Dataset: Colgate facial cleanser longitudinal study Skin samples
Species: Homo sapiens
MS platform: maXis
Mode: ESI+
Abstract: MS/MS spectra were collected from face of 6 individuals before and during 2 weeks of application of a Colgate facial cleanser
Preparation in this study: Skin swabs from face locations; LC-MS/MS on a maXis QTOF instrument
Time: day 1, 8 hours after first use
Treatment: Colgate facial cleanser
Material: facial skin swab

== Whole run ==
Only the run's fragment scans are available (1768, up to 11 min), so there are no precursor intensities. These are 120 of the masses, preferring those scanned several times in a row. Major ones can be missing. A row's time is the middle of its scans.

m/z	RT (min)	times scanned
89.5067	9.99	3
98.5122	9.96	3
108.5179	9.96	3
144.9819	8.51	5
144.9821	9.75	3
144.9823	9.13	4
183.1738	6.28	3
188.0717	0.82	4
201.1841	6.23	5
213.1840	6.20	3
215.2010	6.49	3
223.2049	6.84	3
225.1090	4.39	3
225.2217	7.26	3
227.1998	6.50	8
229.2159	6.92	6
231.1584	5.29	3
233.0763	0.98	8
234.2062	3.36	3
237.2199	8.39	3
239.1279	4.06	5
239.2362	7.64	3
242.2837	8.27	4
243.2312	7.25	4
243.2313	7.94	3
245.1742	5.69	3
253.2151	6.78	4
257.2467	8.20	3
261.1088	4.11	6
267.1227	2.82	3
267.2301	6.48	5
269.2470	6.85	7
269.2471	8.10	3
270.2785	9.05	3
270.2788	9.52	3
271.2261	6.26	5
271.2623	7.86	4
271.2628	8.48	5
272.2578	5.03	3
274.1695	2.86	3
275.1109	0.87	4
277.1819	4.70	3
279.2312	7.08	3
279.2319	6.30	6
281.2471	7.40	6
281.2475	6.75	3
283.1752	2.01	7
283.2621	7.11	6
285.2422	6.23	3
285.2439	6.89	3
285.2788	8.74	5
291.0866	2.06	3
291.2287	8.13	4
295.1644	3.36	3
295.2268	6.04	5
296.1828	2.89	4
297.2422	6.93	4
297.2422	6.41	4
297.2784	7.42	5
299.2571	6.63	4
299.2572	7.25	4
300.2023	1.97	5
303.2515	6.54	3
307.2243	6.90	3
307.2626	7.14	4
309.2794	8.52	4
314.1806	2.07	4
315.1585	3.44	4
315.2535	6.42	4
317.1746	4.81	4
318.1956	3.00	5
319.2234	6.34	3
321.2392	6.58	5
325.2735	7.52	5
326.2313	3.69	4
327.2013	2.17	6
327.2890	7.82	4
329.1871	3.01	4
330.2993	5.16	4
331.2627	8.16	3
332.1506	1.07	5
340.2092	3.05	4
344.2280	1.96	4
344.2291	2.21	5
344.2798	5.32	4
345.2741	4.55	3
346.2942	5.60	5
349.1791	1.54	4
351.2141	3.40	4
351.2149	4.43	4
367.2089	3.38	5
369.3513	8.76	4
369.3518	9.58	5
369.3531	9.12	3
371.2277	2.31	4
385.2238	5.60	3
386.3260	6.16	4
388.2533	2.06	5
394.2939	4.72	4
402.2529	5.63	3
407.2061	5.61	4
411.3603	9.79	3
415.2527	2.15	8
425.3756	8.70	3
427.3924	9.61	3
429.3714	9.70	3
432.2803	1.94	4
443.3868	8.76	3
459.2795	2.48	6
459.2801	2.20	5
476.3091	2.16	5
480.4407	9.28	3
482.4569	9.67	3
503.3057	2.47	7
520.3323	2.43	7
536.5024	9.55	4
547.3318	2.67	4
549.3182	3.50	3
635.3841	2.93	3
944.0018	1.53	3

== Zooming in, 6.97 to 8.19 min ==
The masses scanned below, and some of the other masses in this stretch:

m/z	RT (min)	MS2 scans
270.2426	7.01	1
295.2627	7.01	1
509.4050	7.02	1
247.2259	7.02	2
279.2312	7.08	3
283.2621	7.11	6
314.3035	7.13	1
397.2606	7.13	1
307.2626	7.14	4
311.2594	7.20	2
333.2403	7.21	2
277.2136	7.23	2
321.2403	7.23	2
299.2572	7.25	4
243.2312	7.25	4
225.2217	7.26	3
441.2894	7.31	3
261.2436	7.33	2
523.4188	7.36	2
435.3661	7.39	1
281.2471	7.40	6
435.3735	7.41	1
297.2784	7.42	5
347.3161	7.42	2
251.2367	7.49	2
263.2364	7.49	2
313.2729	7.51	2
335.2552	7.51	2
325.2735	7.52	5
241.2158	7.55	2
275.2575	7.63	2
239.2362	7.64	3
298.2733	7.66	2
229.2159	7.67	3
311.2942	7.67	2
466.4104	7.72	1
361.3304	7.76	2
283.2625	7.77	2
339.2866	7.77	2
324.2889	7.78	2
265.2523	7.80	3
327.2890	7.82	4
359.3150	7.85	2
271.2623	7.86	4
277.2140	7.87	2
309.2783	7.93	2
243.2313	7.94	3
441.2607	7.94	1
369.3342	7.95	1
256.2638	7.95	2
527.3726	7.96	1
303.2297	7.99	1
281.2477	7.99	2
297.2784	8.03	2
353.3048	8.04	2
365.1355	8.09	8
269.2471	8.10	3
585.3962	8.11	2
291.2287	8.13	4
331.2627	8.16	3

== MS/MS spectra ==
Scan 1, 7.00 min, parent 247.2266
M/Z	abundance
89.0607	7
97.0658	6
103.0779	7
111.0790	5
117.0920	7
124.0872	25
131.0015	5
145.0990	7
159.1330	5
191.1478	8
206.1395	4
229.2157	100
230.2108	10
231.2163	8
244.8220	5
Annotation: Tentative composition C14H31O3+. (p = 0.73).
Assigned peaks:
  m/z 97.0658 C6H9O+
  m/z 111.0790 C7H11O+
  m/z 117.0920 C6H13O2+
  m/z 229.2157 C14H29O2+ (loss of H2O)

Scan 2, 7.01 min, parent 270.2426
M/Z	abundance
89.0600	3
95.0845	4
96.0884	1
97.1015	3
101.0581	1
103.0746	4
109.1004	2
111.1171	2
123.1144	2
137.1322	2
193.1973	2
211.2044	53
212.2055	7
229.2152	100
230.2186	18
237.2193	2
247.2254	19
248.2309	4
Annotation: Tentative composition C16H32NO2+. (p = 0.84).
Assigned peaks:
  m/z 211.2044 C14H27O+ (loss of C2H5NO)
  m/z 229.2152 C14H29O2+ (loss of C2H3N)

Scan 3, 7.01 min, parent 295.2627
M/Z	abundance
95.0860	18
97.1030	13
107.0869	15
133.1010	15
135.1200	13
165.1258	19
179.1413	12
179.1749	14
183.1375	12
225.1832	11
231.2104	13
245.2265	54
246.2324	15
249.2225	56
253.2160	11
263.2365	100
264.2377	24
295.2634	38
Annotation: Likely formula C19H34O2 ([M+H]+, ion C19H35O2+). (p = 0.84).
Assigned peaks:
  m/z 95.0860 C7H11+
  m/z 133.1010 C10H13+
  m/z 165.1258 C11H17O+
  m/z 179.1413 C12H19O+
  m/z 183.1375 C11H19O2+
  m/z 225.1832 C14H25O2+ (loss of C5H10)
  m/z 231.2104 C17H27+
  m/z 245.2265 C18H29+
  m/z 249.2225 C17H29O+ (loss of C2H6O)
  m/z 253.2160 C16H29O2+ (loss of C3H6)
  m/z 263.2365 C18H31O+ (loss of CH4O)
  m/z 295.2634 precursor

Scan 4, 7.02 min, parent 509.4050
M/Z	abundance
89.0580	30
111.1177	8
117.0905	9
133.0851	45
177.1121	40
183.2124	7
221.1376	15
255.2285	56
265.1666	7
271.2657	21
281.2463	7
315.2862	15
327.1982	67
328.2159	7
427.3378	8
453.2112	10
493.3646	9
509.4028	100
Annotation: Likely formula C27H56O8 ([M+H]+, ion C27H57O8+). A better scan would help confirm this. (p = 0.84).
Ranked candidates for C27H56O8 [M+H]+:
  CCCCCCCCCCCCCOCCOCCOCCOCCOCCOCCOCCO: 0.22
  CC(C)CCCCCCCCCCOCCOCCOCCOCCOCCOCCOCCO: 0.09
  not listed: 0.69
Assigned peaks:
  m/z 111.1177 C8H15+
  m/z 117.0905 C6H13O2+
  m/z 327.1982 C14H31O8+
  m/z 427.3378 C25H47O5+
  m/z 509.4028 precursor

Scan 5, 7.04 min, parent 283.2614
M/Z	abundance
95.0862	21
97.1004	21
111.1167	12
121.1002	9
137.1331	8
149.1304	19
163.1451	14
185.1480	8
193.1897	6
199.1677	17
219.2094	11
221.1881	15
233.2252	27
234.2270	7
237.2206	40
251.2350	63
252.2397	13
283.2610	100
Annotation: A weak lead: FA 17:1 methyl ester, C18H34O2, [M+H]+. (p = 0.58).
Assigned peaks:
  m/z 95.0862 C7H11+
  m/z 97.1004 C7H13+
  m/z 111.1167 C8H15+
  m/z 121.1002 C9H13+
  m/z 137.1331 C10H17+
  m/z 199.1677 C12H23O2+ (loss of C6H12)
  m/z 219.2094 C16H27+
  m/z 221.1881 C15H25O+
  m/z 233.2252 C17H29+
  m/z 237.2206 C16H29O+ (loss of C2H6O)
  m/z 251.2350 C17H31O+ (loss of CH4O)
  m/z 283.2610 precursor

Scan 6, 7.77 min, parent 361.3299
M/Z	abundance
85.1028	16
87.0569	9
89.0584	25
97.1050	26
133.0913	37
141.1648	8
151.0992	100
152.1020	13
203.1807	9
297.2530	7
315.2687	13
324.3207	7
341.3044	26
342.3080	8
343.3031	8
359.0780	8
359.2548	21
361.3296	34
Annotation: Likely formula C21H44O4 ([M+H]+, ion C21H45O4+).

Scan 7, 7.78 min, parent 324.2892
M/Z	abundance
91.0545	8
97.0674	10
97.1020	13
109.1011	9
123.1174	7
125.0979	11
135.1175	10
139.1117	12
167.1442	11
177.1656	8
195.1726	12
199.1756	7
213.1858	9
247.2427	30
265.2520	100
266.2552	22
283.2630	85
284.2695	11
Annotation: Composition C20H38NO2+; not identified further. A better scan would help confirm this. (p = 0.97).
Assigned peaks:
  m/z 91.0545 C7H7+
  m/z 97.1020 C7H13+
  m/z 109.1011 C8H13+
  m/z 123.1174 C9H15+
  m/z 135.1175 C10H15+
  m/z 139.1117 C9H15O+
  m/z 195.1726 C13H23O+
  m/z 213.1858 C13H25O2+
  m/z 247.2427 C18H31+ (loss of C2H7NO2)
  m/z 265.2520 C18H33O+ (loss of C2H5NO)
  m/z 283.2630 C18H35O2+ (loss of C2H3N)

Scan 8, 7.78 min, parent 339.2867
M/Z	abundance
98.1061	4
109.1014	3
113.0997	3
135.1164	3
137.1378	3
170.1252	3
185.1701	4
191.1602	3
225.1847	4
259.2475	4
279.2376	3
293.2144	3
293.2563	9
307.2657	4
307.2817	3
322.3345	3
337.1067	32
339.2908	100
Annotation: Tentative composition C21H39O3+. A better scan would help confirm this.

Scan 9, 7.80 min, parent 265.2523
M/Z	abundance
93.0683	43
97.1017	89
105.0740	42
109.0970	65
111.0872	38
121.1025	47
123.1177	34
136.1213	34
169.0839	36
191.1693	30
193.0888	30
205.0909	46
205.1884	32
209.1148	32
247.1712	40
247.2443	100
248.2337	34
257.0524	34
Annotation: Small ions: 123.1177 C9H15+, 97.1017 C7H13+. No confident formula. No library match.

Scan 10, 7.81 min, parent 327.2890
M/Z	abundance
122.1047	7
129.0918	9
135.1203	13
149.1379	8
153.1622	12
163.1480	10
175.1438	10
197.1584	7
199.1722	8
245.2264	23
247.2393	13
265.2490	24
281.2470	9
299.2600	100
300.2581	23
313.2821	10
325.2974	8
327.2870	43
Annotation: Tentative composition C20H39O3+. (p = 0.83).
Assigned peaks:
  m/z 129.0918 C7H13O2+
  m/z 153.1622 C11H21+
  m/z 163.1480 C12H19+
  m/z 245.2264 C18H29+
  m/z 281.2470 C18H33O2+ (loss of C2H6O)
  m/z 299.2600 C18H35O3+ (loss of C2H4)
  m/z 327.2870 precursor

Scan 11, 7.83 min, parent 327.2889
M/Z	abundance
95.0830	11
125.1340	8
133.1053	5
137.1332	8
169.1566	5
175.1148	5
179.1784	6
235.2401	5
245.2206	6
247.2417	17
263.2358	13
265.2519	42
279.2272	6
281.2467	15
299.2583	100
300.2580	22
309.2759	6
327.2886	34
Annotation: Likely formula C20H38O3 ([M+H]+, ion C20H39O3+). (p = 0.77).
Assigned peaks:
  m/z 137.1332 C10H17+
  m/z 179.1784 C13H23+
  m/z 235.2401 C17H31+ (loss of C3H8O3)
  m/z 247.2417 C18H31+
  m/z 263.2358 C18H31O+
  m/z 265.2519 C18H33O+ (loss of C2H6O2)
  m/z 281.2467 C18H33O2+ (loss of C2H6O)
  m/z 299.2583 C18H35O3+ (loss of C2H4)
  m/z 309.2759 C20H37O2+ (loss of H2O)
  m/z 327.2886 precursor

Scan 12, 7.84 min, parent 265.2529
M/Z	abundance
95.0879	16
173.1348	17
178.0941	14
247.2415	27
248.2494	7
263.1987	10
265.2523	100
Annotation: Tentative composition C18H33O+.

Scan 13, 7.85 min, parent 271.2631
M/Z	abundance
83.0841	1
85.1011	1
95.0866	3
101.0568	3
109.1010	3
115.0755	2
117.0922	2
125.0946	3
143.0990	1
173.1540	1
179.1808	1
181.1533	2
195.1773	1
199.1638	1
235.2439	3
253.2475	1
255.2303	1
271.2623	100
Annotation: Composition C17H35O2+; not identified further.

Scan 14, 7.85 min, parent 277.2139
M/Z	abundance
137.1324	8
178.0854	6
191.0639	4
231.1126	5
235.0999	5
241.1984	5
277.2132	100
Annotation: Composition C16H30NaO2+; not identified further. This ion alone may not settle the call.

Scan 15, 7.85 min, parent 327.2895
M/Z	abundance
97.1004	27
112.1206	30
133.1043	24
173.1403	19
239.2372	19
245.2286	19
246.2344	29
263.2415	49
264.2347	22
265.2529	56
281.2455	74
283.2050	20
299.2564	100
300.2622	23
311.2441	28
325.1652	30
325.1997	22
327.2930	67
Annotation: Small ions: 97.1004 C7H13+. Tentative formulas, best first: C20H39O3+ 0.40. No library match.

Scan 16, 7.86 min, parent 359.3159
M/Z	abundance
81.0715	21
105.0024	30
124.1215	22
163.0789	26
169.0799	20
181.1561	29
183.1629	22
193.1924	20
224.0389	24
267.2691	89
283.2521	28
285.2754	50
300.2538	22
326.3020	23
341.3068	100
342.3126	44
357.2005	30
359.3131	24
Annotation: Probably MG 18:0, C21H42O4, as [M+H]+. Much of the strong signal is not assigned to this ion.

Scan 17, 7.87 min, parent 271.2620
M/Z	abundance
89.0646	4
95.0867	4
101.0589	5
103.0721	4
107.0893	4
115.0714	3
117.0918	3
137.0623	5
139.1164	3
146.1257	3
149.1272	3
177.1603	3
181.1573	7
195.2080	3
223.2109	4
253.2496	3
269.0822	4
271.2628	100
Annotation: Composition C17H35O2+; not identified further.

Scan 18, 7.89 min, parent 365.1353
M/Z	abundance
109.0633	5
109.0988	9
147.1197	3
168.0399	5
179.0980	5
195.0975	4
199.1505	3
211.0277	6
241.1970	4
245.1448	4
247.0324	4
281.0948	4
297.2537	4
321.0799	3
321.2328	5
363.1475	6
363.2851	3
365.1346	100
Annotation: Tentative composition C20H22NaO5+.

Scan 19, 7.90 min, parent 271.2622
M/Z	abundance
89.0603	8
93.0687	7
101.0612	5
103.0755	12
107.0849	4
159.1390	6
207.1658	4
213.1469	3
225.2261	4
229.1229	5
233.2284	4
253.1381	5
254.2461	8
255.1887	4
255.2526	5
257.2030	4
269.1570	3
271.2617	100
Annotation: Likely formula C17H34O2 ([M+H]+, ion C17H35O2+).

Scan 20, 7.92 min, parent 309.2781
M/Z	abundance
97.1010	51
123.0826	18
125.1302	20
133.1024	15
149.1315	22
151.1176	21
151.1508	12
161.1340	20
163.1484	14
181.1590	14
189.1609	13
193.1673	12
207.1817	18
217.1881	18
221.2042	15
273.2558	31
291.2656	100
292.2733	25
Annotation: Composition C20H37O2+; not identified further. (p = 0.99).
Assigned peaks:
  m/z 97.1010 C7H13+
  m/z 149.1315 C11H17+
  m/z 163.1484 C12H19+
  m/z 181.1590 C12H21O+
  m/z 273.2558 C20H33+ (loss of 2 H2O)
  m/z 291.2656 C20H35O+ (loss of H2O)

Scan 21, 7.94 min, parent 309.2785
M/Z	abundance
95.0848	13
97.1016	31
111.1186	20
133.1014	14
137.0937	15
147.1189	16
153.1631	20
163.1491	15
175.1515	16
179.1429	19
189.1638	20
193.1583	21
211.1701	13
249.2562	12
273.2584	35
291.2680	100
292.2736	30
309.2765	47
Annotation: A weak lead: FA 20:2, C20H36O2, [M+H]+. (p = 0.58).
Assigned peaks:
  m/z 95.0848 C7H11+
  m/z 97.1016 C7H13+
  m/z 133.1014 C10H13+
  m/z 153.1631 C11H21+
  m/z 163.1491 C12H19+
  m/z 179.1429 C12H19O+
  m/z 193.1583 C13H21O+
  m/z 211.1701 C13H23O2+ (loss of C7H14)
  m/z 249.2562 C18H33+ (loss of C2H4O2)
  m/z 273.2584 C20H33+ (loss of 2 H2O)
  m/z 291.2680 C20H35O+ (loss of H2O)
  m/z 309.2765 precursor

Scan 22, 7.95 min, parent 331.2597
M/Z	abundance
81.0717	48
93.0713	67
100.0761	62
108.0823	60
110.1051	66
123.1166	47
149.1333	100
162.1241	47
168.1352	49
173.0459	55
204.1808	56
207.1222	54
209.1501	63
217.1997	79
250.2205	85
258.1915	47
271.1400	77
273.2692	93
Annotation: Small ions: 149.1333 C11H17+, 123.1166 C9H15+. No confident formula. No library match.

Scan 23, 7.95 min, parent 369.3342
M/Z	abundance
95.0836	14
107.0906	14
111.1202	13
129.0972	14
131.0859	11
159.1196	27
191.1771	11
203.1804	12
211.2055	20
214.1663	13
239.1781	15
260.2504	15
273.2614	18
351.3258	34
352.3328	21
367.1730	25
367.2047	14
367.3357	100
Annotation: Mass differences fit H2O to 351.3258. Small ions: 131.0859 C10H11+. No confident formula. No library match.

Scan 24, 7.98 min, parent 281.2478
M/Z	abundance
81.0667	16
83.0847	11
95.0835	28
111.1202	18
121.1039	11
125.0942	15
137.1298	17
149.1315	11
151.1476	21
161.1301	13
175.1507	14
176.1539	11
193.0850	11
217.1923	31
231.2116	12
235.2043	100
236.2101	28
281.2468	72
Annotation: Probably FA 16:2 ethyl ester, C18H32O2, as [M+H]+.

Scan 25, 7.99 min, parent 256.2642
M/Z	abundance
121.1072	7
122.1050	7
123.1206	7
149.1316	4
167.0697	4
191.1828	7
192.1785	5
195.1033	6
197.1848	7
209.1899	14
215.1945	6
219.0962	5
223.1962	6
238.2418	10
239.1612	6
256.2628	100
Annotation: Tentative composition C16H34NO+. A better scan would help confirm this.

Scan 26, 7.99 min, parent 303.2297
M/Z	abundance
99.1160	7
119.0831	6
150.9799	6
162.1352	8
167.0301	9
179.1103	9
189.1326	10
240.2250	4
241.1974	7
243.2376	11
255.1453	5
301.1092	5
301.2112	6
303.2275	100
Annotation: Comes out with scan 24, and the two masses fit one molecule, C18H32O2, as [M+H]+ there and [M+Na]+ here. So this ion is probably C18H32NaO2+.

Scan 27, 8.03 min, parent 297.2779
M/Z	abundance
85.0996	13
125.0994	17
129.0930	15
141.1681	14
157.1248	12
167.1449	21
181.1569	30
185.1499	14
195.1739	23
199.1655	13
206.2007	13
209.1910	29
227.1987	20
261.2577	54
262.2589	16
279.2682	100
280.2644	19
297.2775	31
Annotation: Composition C19H37O2+; not identified further. (p = 0.99).
Assigned peaks:
  m/z 181.1569 C12H21O+
  m/z 195.1739 C13H23O+
  m/z 209.1910 C14H25O+ (loss of C5H12O)
  m/z 227.1987 C14H27O2+ (loss of C5H10)
  m/z 261.2577 C19H33+ (loss of 2 H2O)
  m/z 279.2682 C19H35O+ (loss of H2O)
  m/z 297.2775 precursor

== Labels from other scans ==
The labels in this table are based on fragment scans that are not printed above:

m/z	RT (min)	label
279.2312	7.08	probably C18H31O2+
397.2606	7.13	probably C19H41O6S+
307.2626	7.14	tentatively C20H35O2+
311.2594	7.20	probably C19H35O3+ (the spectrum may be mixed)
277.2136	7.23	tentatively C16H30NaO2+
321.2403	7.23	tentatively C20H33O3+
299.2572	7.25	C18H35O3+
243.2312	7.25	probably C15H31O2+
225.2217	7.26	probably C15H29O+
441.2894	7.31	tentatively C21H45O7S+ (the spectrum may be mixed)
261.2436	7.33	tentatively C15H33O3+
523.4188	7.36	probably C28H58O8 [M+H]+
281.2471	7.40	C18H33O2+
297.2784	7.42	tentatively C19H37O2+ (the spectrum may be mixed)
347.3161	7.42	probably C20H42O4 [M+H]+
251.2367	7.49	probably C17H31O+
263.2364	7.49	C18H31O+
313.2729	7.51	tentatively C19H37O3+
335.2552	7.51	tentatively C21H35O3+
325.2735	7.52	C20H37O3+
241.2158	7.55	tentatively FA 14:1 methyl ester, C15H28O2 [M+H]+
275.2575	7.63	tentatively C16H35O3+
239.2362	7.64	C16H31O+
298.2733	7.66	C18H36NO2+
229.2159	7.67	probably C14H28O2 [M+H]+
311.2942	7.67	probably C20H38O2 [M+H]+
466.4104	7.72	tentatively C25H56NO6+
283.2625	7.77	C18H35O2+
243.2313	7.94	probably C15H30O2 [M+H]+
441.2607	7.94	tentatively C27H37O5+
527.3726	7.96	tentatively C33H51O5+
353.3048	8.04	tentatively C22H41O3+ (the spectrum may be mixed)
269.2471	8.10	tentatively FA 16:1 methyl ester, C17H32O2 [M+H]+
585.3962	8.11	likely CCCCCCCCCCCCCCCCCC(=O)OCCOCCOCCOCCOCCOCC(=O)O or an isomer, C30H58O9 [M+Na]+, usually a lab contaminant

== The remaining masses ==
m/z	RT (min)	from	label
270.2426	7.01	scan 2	tentatively C16H32NO2+
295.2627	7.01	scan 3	probably C19H34O2 [M+H]+
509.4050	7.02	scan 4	probably C27H56O8 [M+H]+
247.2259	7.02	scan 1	tentatively C14H31O3+
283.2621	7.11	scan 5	tentatively FA 17:1 methyl ester, C18H34O2 [M+H]+
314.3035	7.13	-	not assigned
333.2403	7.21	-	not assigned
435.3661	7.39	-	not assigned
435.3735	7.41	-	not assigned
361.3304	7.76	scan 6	probably C21H44O4 [M+H]+, in a PEG-type series, so probably a contaminant
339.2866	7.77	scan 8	tentatively C21H39O3+
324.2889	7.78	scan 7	probably C20H38NO2+
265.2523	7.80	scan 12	tentatively C18H33O+
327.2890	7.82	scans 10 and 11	probably C20H38O3 [M+H]+
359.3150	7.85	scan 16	likely MG 18:0, C21H42O4 [M+H]+ (the spectrum may be mixed)
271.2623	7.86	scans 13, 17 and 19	probably C17H34O2 [M+H]+
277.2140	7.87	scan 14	probably C16H30NaO2+
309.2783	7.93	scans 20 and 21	tentatively FA 20:2, C20H36O2 [M+H]+
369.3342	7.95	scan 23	not assigned
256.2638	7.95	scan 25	tentatively C16H34NO+
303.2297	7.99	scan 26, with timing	probably [M+Na]+ of the molecule that gives 281.2477 (likely FA 16:2 ethyl ester)
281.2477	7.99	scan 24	likely FA 16:2 ethyl ester, C18H32O2 [M+H]+
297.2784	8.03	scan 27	C19H37O2+
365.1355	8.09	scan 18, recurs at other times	tentatively C20H22NaO5+ (perhaps background, or a peak's tail)
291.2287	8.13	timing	probably [M+Na]+ of the molecule that gives 269.2471 (tentatively FA 16:1 methyl ester)
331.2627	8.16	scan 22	not assigned

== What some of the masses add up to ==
- At 7.99 min, 2 masses probably come from one molecule, likely FA 16:2 ethyl ester (C18H32O2): 281.2477 [M+H]+ and 303.2297 [M+Na]+.
- At 8.10 min, 2 masses probably come from one molecule, tentatively FA 16:1 methyl ester (C17H32O2): 269.2471 [M+H]+ and 291.2287 [M+Na]+.